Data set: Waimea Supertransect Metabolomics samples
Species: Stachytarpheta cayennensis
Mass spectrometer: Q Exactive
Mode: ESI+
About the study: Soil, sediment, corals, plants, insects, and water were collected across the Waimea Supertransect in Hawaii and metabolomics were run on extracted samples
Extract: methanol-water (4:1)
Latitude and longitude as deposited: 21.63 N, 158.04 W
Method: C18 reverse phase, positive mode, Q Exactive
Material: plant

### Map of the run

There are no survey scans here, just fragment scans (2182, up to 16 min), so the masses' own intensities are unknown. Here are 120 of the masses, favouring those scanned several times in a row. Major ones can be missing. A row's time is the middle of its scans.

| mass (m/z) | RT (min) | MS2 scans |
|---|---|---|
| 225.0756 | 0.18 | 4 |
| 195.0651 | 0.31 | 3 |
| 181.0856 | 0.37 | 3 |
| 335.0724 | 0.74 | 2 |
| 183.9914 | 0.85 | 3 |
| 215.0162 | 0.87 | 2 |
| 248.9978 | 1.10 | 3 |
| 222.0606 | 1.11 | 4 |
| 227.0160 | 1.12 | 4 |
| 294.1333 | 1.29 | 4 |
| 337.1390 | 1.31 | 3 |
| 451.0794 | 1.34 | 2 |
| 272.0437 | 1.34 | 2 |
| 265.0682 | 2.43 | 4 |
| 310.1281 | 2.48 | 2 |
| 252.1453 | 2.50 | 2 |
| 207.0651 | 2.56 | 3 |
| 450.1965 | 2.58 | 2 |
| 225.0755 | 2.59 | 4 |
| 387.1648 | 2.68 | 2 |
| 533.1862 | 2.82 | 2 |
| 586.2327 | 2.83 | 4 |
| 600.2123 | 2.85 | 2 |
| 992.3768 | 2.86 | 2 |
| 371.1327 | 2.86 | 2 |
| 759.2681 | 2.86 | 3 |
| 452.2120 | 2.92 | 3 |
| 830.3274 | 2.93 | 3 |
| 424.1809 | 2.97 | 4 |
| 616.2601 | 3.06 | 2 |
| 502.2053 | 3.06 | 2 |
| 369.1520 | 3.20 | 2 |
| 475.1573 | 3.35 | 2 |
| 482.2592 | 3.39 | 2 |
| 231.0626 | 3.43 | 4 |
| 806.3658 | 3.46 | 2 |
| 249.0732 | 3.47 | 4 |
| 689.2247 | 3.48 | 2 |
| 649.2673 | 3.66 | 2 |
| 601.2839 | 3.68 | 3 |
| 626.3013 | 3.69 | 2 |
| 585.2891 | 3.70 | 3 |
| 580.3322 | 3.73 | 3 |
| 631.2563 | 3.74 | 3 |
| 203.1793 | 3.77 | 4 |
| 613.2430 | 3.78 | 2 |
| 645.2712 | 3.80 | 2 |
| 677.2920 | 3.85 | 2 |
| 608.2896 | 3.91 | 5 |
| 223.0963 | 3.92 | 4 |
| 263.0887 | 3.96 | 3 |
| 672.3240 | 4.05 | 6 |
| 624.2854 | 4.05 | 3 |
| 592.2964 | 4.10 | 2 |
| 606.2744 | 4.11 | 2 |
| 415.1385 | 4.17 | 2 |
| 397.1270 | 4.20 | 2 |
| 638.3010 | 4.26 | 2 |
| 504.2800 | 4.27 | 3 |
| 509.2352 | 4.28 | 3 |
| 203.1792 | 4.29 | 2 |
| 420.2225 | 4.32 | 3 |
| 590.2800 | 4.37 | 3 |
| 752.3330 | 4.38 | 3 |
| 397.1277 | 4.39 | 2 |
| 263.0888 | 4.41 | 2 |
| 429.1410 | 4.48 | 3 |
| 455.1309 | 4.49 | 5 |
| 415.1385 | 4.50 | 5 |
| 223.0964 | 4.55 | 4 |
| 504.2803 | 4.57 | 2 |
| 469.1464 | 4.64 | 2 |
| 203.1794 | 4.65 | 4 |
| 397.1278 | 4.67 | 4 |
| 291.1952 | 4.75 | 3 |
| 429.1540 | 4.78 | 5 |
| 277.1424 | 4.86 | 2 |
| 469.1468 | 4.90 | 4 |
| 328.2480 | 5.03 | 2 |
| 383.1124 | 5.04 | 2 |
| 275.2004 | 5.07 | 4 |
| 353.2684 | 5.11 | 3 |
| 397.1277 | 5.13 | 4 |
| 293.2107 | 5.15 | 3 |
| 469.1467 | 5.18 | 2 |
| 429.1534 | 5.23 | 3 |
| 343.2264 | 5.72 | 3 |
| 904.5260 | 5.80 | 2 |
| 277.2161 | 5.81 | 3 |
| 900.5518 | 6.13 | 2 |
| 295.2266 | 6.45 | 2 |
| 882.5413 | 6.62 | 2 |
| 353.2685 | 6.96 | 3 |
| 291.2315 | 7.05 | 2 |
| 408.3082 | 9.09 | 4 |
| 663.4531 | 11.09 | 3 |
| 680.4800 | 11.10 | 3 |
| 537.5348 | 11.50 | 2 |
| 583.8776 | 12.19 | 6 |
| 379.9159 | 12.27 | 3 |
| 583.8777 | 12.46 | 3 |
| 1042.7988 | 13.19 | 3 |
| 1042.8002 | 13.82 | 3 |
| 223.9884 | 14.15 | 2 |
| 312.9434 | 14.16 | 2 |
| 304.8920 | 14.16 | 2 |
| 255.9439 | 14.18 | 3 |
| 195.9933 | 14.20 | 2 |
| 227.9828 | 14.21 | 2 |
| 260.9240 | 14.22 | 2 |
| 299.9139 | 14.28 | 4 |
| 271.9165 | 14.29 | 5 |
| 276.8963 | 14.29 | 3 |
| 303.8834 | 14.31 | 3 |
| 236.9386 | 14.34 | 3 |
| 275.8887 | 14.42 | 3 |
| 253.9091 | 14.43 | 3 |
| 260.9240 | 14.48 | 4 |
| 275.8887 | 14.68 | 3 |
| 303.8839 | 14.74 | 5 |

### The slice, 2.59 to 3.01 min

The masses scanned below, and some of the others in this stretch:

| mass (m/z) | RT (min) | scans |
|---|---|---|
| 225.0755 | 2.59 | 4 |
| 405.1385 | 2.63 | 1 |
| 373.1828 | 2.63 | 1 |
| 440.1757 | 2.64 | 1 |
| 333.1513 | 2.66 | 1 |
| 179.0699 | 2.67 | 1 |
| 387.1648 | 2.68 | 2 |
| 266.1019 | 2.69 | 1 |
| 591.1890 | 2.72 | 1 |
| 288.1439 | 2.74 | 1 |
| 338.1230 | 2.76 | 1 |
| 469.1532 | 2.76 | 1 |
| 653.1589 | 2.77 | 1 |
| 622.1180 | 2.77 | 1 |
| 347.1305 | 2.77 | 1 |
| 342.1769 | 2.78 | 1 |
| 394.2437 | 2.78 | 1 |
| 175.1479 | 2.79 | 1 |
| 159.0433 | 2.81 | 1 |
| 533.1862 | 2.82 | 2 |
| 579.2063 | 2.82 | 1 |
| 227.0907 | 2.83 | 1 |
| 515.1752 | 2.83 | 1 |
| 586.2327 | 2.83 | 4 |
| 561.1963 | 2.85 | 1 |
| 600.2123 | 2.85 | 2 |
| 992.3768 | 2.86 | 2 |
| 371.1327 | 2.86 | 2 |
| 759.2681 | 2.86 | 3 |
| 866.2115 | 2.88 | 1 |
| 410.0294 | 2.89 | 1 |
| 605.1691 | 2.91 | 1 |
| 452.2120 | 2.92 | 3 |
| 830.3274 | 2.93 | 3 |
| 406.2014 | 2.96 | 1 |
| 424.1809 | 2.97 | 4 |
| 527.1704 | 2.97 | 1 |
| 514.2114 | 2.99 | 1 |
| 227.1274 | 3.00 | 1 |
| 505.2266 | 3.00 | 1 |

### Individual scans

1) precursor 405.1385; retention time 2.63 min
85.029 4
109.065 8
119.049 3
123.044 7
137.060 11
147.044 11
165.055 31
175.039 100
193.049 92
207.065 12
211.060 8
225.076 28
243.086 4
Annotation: Likely formula C17H24O11 ([M+H]+, ion C17H25O11+). Confidence 0.97. Class: Prenol lipids.
Annotated peaks:
- 109.065 C7H9O+
- 123.044 C7H7O2+
- 137.060 C8H9O2+
- 147.044 C9H7O2+
- 165.055 C9H9O3+
- 175.039 C10H7O3+
- 193.049 C10H9O4+
- 207.065 C11H11O4+
- 211.060 C10H11O5+
- 225.076 C11H13O5+
- 243.086 C11H15O6+
Candidates for C17H24O11 [M+H]+, with the chance of each:
- COC(=O)C1=COC(OC2OC(CO)C(O)C(O)C2O)C2C1C(=O)CC2(C)O (in silico) (9%)
- 5,9-epi-7,8-didehydropenstemoside, COC(=O)C1=COC(OC2OC(CO)C(O)C(O)C2O)C2C(C)=CC(O)C12O (7%)
- Feretoside, COC(=O)C1=COC(OC2OC(CO)C(O)C(O)C2O)C2C(CO)=CC(O)C12 (7%)
- COC(=O)C1=COC(OC2OC(CO)C(O)C(O)C2O)C2C1=CC(O)C2(C)O (4%)
- COC(=O)C1=COC(OC2OC(CO)C(O)C(O)C2O)C2C1(O)CC1OC12C (3%)
- none of these (70%)

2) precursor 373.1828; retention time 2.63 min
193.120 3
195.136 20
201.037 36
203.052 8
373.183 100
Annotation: Likely formula C16H30O8 ([M+Na]+, ion C16H30NaO8+). Confidence 1.00. Class: Fatty Acyls.
Annotated peaks:
- 193.120 C10H18NaO2+
- 195.136 C10H20NaO2+
- 201.037 C6H10NaO6+
- 203.052 C6H12NaO6+
- 373.183 C16H30NaO8+ (precursor)

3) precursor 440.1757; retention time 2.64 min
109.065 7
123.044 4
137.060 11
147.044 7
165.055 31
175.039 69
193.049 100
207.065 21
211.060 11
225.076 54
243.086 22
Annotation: Likely formula C17H26O12 ([M+NH4]+, ion C17H30NO12+). Confidence 1.00. Class: Prenol lipids.
Annotated peaks:
- 109.065 C7H9O+
- 123.044 C7H7O2+
- 137.060 C8H9O2+
- 147.044 C9H7O2+
- 165.055 C9H9O3+
- 175.039 C10H7O3+
- 193.049 C10H9O4+
- 207.065 C11H11O4+
- 211.060 C10H11O5+
- 225.076 C11H13O5+
- 243.086 C11H15O6+
Candidates for C17H26O12 [M+NH4]+, with the chance of each:
- Lamiide, COC(=O)C1=COC(OC2OC(CO)C(O)C(O)C2O)C2C1(O)CC(O)C2(C)O (15%)
- COC(=O)C1=COC(OC2OC(CO)C(O)C(O)C2O)C2C(C)(O)CC(O)C12O (5%)
- COC(=O)C1=COC(OC2OC(CO)C(O)C(O)C2O)C2C(C)C(O)C(O)C12O (3%)
- none of these (77%)

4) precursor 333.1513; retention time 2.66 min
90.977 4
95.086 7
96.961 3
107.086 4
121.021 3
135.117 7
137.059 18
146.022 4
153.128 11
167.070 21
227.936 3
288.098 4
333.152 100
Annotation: Ion formula probably C13H26NaO8+. Another ion of the same compound would help confirm this. Confidence 0.64.
Annotated peaks:
- 95.086 C7H11+
- 107.086 C8H11+
- 135.117 C10H15+
- 137.059 C8H9O2+
- 153.128 C10H17O+
- 167.070 C9H11O3+
- 333.152 C13H26NaO8+ (precursor)

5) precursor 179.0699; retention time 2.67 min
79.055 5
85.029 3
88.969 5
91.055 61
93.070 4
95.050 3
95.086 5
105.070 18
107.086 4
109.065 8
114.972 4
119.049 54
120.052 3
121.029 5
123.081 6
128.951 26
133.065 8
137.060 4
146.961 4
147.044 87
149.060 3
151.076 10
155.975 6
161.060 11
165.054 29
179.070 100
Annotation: Composition C10H11O3+; not identified further. Confidence 1.00.
Annotated peaks:
- 79.055 C6H7+
- 91.055 C7H7+ (C3H4O3 lost)
- 93.070 C7H9+ (C3H2O3 lost)
- 95.086 C7H11+ (C3O3 lost)
- 105.070 C8H9+ (C2H2O3 lost)
- 107.086 C8H11+ (C2O3 lost)
- 109.065 C7H9O+ (C3H2O2 lost)
- 119.049 C8H7O+ (C2H4O2 lost)
- 121.029 C7H5O2+ (C3H6O lost)
- 123.081 C8H11O+ (C2O2 lost)
- 133.065 C9H9O+ (CH2O2 lost)
- 137.060 C8H9O2+ (C2H2O lost)
- 147.044 C9H7O2+ (CH4O lost)
- 151.076 C9H11O2+ (CO lost)
- 161.060 C10H9O2+ (H2O lost)
- 165.054 C9H9O3+ (CH2 lost)
- 179.070 C10H11O3+ (precursor)

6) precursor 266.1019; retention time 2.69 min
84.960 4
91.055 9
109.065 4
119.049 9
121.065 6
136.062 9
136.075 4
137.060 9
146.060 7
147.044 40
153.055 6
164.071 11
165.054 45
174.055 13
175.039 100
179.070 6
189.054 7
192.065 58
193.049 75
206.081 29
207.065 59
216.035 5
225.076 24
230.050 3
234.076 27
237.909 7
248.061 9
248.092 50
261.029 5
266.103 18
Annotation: Composition C13H16NO5+; not identified further. Confidence 0.99.
Annotated peaks:
- 91.055 C7H7+
- 109.065 C7H9O+
- 119.049 C8H7O+
- 121.065 C8H9O+
- 137.060 C8H9O2+
- 146.060 C9H8NO+
- 147.044 C9H7O2+
- 153.055 C8H9O3+
- 164.071 C9H10NO2+
- 165.054 C9H9O3+
- 174.055 C10H8NO2+ (C3H8O3 lost)
- 175.039 C10H7O3+ (C3H9NO2 lost)
- 179.070 C10H11O3+ (C3H5NO2 lost)
- 189.054 C11H9O3+ (C2H7NO2 lost)
- 192.065 C10H10NO3+ (C3H6O2 lost)
- 193.049 C10H9O4+ (C3H7NO lost)
- 206.081 C11H12NO3+ (C2H4O2 lost)
- 207.065 C11H11O4+ (C2H5NO lost)
- 225.076 C11H13O5+ (C2H3N lost)
- 234.076 C12H12NO4+ (CH4O lost)
- 248.092 C13H14NO4+ (H2O lost)
- 266.103 C13H16NO5+ (precursor)

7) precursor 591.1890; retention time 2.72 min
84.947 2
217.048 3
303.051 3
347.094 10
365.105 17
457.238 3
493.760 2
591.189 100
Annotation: Likely formula C23H36O16 ([M+Na]+, ion C23H36NaO16+). Confidence 0.95.
Annotated peaks:
- 217.048 C10H10NaO4+
- 303.051 C15H11O7+
- 365.105 C12H22NaO11+
- 591.189 C23H36NaO16+ (precursor)

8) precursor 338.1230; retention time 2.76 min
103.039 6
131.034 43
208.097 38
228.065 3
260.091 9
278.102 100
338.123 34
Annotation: Ion formula probably C16H20NO7+. Confidence 0.58.
Annotated peaks:
- 103.039 C4H7O3+
- 131.034 C5H7O4+
- 208.097 C11H14NO3+
- 260.091 C14H14NO4+ (C2H6O3 lost)
- 278.102 C14H16NO5+ (C2H4O2 lost)
- 338.123 C16H20NO7+ (precursor)

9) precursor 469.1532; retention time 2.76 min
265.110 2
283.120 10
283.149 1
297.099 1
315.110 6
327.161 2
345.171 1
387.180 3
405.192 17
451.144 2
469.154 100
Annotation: Formula candidates: C23H25N4O5S+, score 0.34.

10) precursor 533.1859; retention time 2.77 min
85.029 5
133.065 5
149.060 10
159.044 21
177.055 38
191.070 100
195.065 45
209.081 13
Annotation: Composition C23H33O14+; not identified further. Confidence 1.00. Class: Prenol lipids.
Annotated peaks:
- 85.029 C4H5O2+
- 133.065 C9H9O+
- 149.060 C9H9O2+
- 159.044 C10H7O2+
- 177.055 C10H9O3+
- 191.070 C11H11O3+
- 195.065 C10H11O4+
- 209.081 C11H13O4+

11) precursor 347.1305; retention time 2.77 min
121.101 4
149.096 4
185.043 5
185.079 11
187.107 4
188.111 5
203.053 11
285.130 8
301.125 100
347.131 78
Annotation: Likely formula C13H24O9 ([M+Na]+, ion C13H24NaO9+). Confidence 0.97.
Annotated peaks:
- 185.043 C6H10NaO5+
- 185.079 C7H14NaO4+
- 203.053 C6H12NaO6+
- 301.125 C12H22NaO7+ (CH2O2 lost)
- 347.131 C13H24NaO9+ (precursor)
Candidates for C13H24O9 [M+Na]+, with the chance of each:
- O=C(O)C(O)CCCCCOC1OC(CO)C(O)C(O)C1O (in silico) (11%)
- none of these (89%)

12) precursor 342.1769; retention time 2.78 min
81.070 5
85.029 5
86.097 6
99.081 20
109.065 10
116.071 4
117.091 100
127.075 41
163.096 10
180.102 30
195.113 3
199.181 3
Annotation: Composition C13H28NO9+; not identified further. Confidence 0.99. Class: Fatty Acyls.
Annotated peaks:
- 81.070 C6H9+
- 85.029 C4H5O2+
- 99.081 C6H11O+
- 109.065 C7H9O+
- 117.091 C6H13O2+
- 127.075 C7H11O2+
- 163.096 C7H15O4+
- 180.102 C10H14NO2+

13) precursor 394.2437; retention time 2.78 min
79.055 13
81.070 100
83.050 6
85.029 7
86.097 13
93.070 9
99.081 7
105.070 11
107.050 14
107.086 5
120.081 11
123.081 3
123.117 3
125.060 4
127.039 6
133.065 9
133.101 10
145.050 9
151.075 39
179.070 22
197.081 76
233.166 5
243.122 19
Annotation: Small ions: 145.050 C6H9O4+, 133.101 C10H13+, 127.039 C6H7O3+, 120.081 C8H10N+, 107.050 C7H7O+, 105.070 C8H9+, 93.070 C7H9+, 85.029 C4H5O2+.

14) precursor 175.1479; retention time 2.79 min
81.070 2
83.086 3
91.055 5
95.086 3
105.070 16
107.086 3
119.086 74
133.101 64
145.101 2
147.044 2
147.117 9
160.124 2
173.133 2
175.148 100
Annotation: Composition C13H19+; not identified further. Confidence 1.00.
Annotated peaks:
- 83.086 C6H11+ (C7H8 lost)
- 91.055 C7H7+ (C6H12 lost)
- 95.086 C7H11+ (C6H8 lost)
- 105.070 C8H9+ (C5H10 lost)
- 107.086 C8H11+ (C5H8 lost)
- 119.086 C9H11+ (C4H8 lost)
- 133.101 C10H13+ (C3H6 lost)
- 147.117 C11H15+ (C2H4 lost)
- 175.148 C13H19+ (precursor)
Candidates for C13H20O [M+H-H2O]+, with the chance of each:
- 2,5,5-trimethyl-1,3,6,7-tetrahydronaphthalen-2-ol, CC1(O)CC=C2C(=CCCC2(C)C)C1 (12%)
- CC1=CC2=CC(O)CC(C)(C)C2CC1 (in silico) (3%)
- none of these (85%)

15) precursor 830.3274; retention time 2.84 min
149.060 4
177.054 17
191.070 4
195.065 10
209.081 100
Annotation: Likely formula C17H26O11 ([2M+NH4]+, ion C34H56NO22+). Confidence 0.90. Class: Prenol lipids. Another ion of the same compound would help confirm this.
Annotated peaks:
- 149.060 C9H9O2+
- 177.054 C10H9O3+
- 195.065 C10H11O4+
- 209.081 C11H13O4+

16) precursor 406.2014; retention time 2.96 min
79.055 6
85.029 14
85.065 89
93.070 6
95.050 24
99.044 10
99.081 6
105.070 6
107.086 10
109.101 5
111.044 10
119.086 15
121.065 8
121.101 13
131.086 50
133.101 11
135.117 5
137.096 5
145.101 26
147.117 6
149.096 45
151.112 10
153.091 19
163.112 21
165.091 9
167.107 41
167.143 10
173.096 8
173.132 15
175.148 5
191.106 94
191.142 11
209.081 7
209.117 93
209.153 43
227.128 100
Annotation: Formula candidates: C25H28NO4+, score 0.86. Assuming C25H28NO4+: fragment formulas: 227.128 C12H19O4+, 209.153 C13H21O2+, 209.117 C12H17O3+, 209.081 C11H13O4+, 191.142 C13H19O+, 191.106 C12H15O2+, 175.148 C13H19+, 173.132 C13H17+, 173.096 C12H13O+, 167.143 C11H19O+, 167.107 C10H15O2+, 165.091 C10H13O2+, 163.112 C11H15O+, 153.091 C9H13O2+, 151.112 C10H15O+, 149.096 C10H13O+, 147.117 C11H15+, 145.101 C11H13+, 137.096 C9H13O+, 135.117 C10H15+, 133.101 C10H13+, 131.086 C10H11+, 121.101 C9H13+, 121.065 C8H9O+, 119.086 C9H11+, 111.044 C6H7O2+, 109.101 C8H13+, 107.086 C8H11+, 105.070 C8H9+, 99.081 C6H11O+, 99.044 C5H7O2+, 95.050 C6H7O+, 93.070 C7H9+, 85.065 C5H9O+, 85.029 C4H5O2+, 79.055 C6H7+.

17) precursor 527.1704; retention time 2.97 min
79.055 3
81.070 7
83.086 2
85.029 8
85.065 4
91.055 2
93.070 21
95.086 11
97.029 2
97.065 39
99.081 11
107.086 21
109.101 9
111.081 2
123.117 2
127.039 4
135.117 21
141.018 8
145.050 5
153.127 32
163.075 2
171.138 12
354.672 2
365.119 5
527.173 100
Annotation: Ion formula probably C22H32NaO13+. Confidence 0.50.
Annotated peaks:
- 79.055 C6H7+
- 81.070 C6H9+
- 83.086 C6H11+
- 85.029 C4H5O2+
- 85.065 C5H9O+
- 91.055 C7H7+
- 93.070 C7H9+
- 95.086 C7H11+
- 97.029 C5H5O2+
- 97.065 C6H9O+
- 99.081 C6H11O+
- 107.086 C8H11+
- 109.101 C8H13+
- 111.081 C7H11O+
- 123.117 C9H15+
- 127.039 C6H7O3+
- 135.117 C10H15+
- 141.018 C6H5O4+
- 145.050 C6H9O4+
- 153.127 C10H17O+
- 163.075 C10H11O2+
- 171.138 C10H19O2+
- 527.173 C22H32NaO13+ (precursor)

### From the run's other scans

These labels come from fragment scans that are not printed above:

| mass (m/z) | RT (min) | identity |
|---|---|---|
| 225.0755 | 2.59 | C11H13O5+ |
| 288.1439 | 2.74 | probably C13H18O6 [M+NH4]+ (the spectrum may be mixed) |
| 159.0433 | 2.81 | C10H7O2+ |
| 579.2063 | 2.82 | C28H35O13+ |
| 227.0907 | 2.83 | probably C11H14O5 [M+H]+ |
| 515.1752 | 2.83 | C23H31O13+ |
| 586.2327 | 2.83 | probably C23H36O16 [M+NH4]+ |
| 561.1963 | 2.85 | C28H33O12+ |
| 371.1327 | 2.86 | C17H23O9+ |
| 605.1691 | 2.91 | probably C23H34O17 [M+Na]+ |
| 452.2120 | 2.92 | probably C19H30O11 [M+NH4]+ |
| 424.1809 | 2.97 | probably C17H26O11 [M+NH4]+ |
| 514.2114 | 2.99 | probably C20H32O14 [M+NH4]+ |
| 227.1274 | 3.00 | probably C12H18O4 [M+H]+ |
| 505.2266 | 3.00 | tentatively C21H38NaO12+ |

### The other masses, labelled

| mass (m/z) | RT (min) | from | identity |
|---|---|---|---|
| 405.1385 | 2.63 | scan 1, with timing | probably [M+H-H2O]+ of the molecule that gives 440.1757 (C17H26O12) |
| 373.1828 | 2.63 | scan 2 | probably C16H30O8 [M+Na]+ |
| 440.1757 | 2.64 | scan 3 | probably C17H26O12 [M+NH4]+ |
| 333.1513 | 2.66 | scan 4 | tentatively C13H26NaO8+ |
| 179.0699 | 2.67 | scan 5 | C10H11O3+ |
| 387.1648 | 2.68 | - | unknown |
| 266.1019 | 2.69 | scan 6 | C13H16NO5+ |
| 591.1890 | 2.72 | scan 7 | probably C23H36O16 [M+Na]+ |
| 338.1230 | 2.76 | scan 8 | tentatively C16H20NO7+ |
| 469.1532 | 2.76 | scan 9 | unknown |
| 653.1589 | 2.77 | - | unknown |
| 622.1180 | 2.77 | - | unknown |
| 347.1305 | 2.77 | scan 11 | probably C13H24O9 [M+Na]+ |
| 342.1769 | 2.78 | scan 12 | C13H28NO9+ |
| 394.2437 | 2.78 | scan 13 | unknown |
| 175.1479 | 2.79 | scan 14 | C13H19+ |
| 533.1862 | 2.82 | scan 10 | C23H33O14+ |
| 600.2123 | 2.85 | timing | probably [M+NH4]+ of the molecule that gives 605.1691 (C23H34O17) |
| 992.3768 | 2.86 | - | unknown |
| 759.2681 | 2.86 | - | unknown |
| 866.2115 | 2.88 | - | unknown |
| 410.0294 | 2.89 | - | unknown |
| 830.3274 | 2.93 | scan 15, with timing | probably [2M+NH4]+ of the molecule that gives 424.1809 (C17H26O11) |
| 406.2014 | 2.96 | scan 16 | unknown |
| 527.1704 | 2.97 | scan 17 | tentatively C22H32NaO13+ |

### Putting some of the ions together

- At 2.64 min, 2 masses probably come from one molecule, C17H26O12: 440.1757 [M+NH4]+ and 405.1385 [M+H-H2O]+.
- At 2.91 min, 2 masses probably come from one molecule, C23H34O17: 605.1691 [M+Na]+ and 600.2123 [M+NH4]+.
- At 2.97 min, 2 masses probably come from one molecule, C17H26O11: 424.1809 [M+NH4]+ and 830.3274 [2M+NH4]+.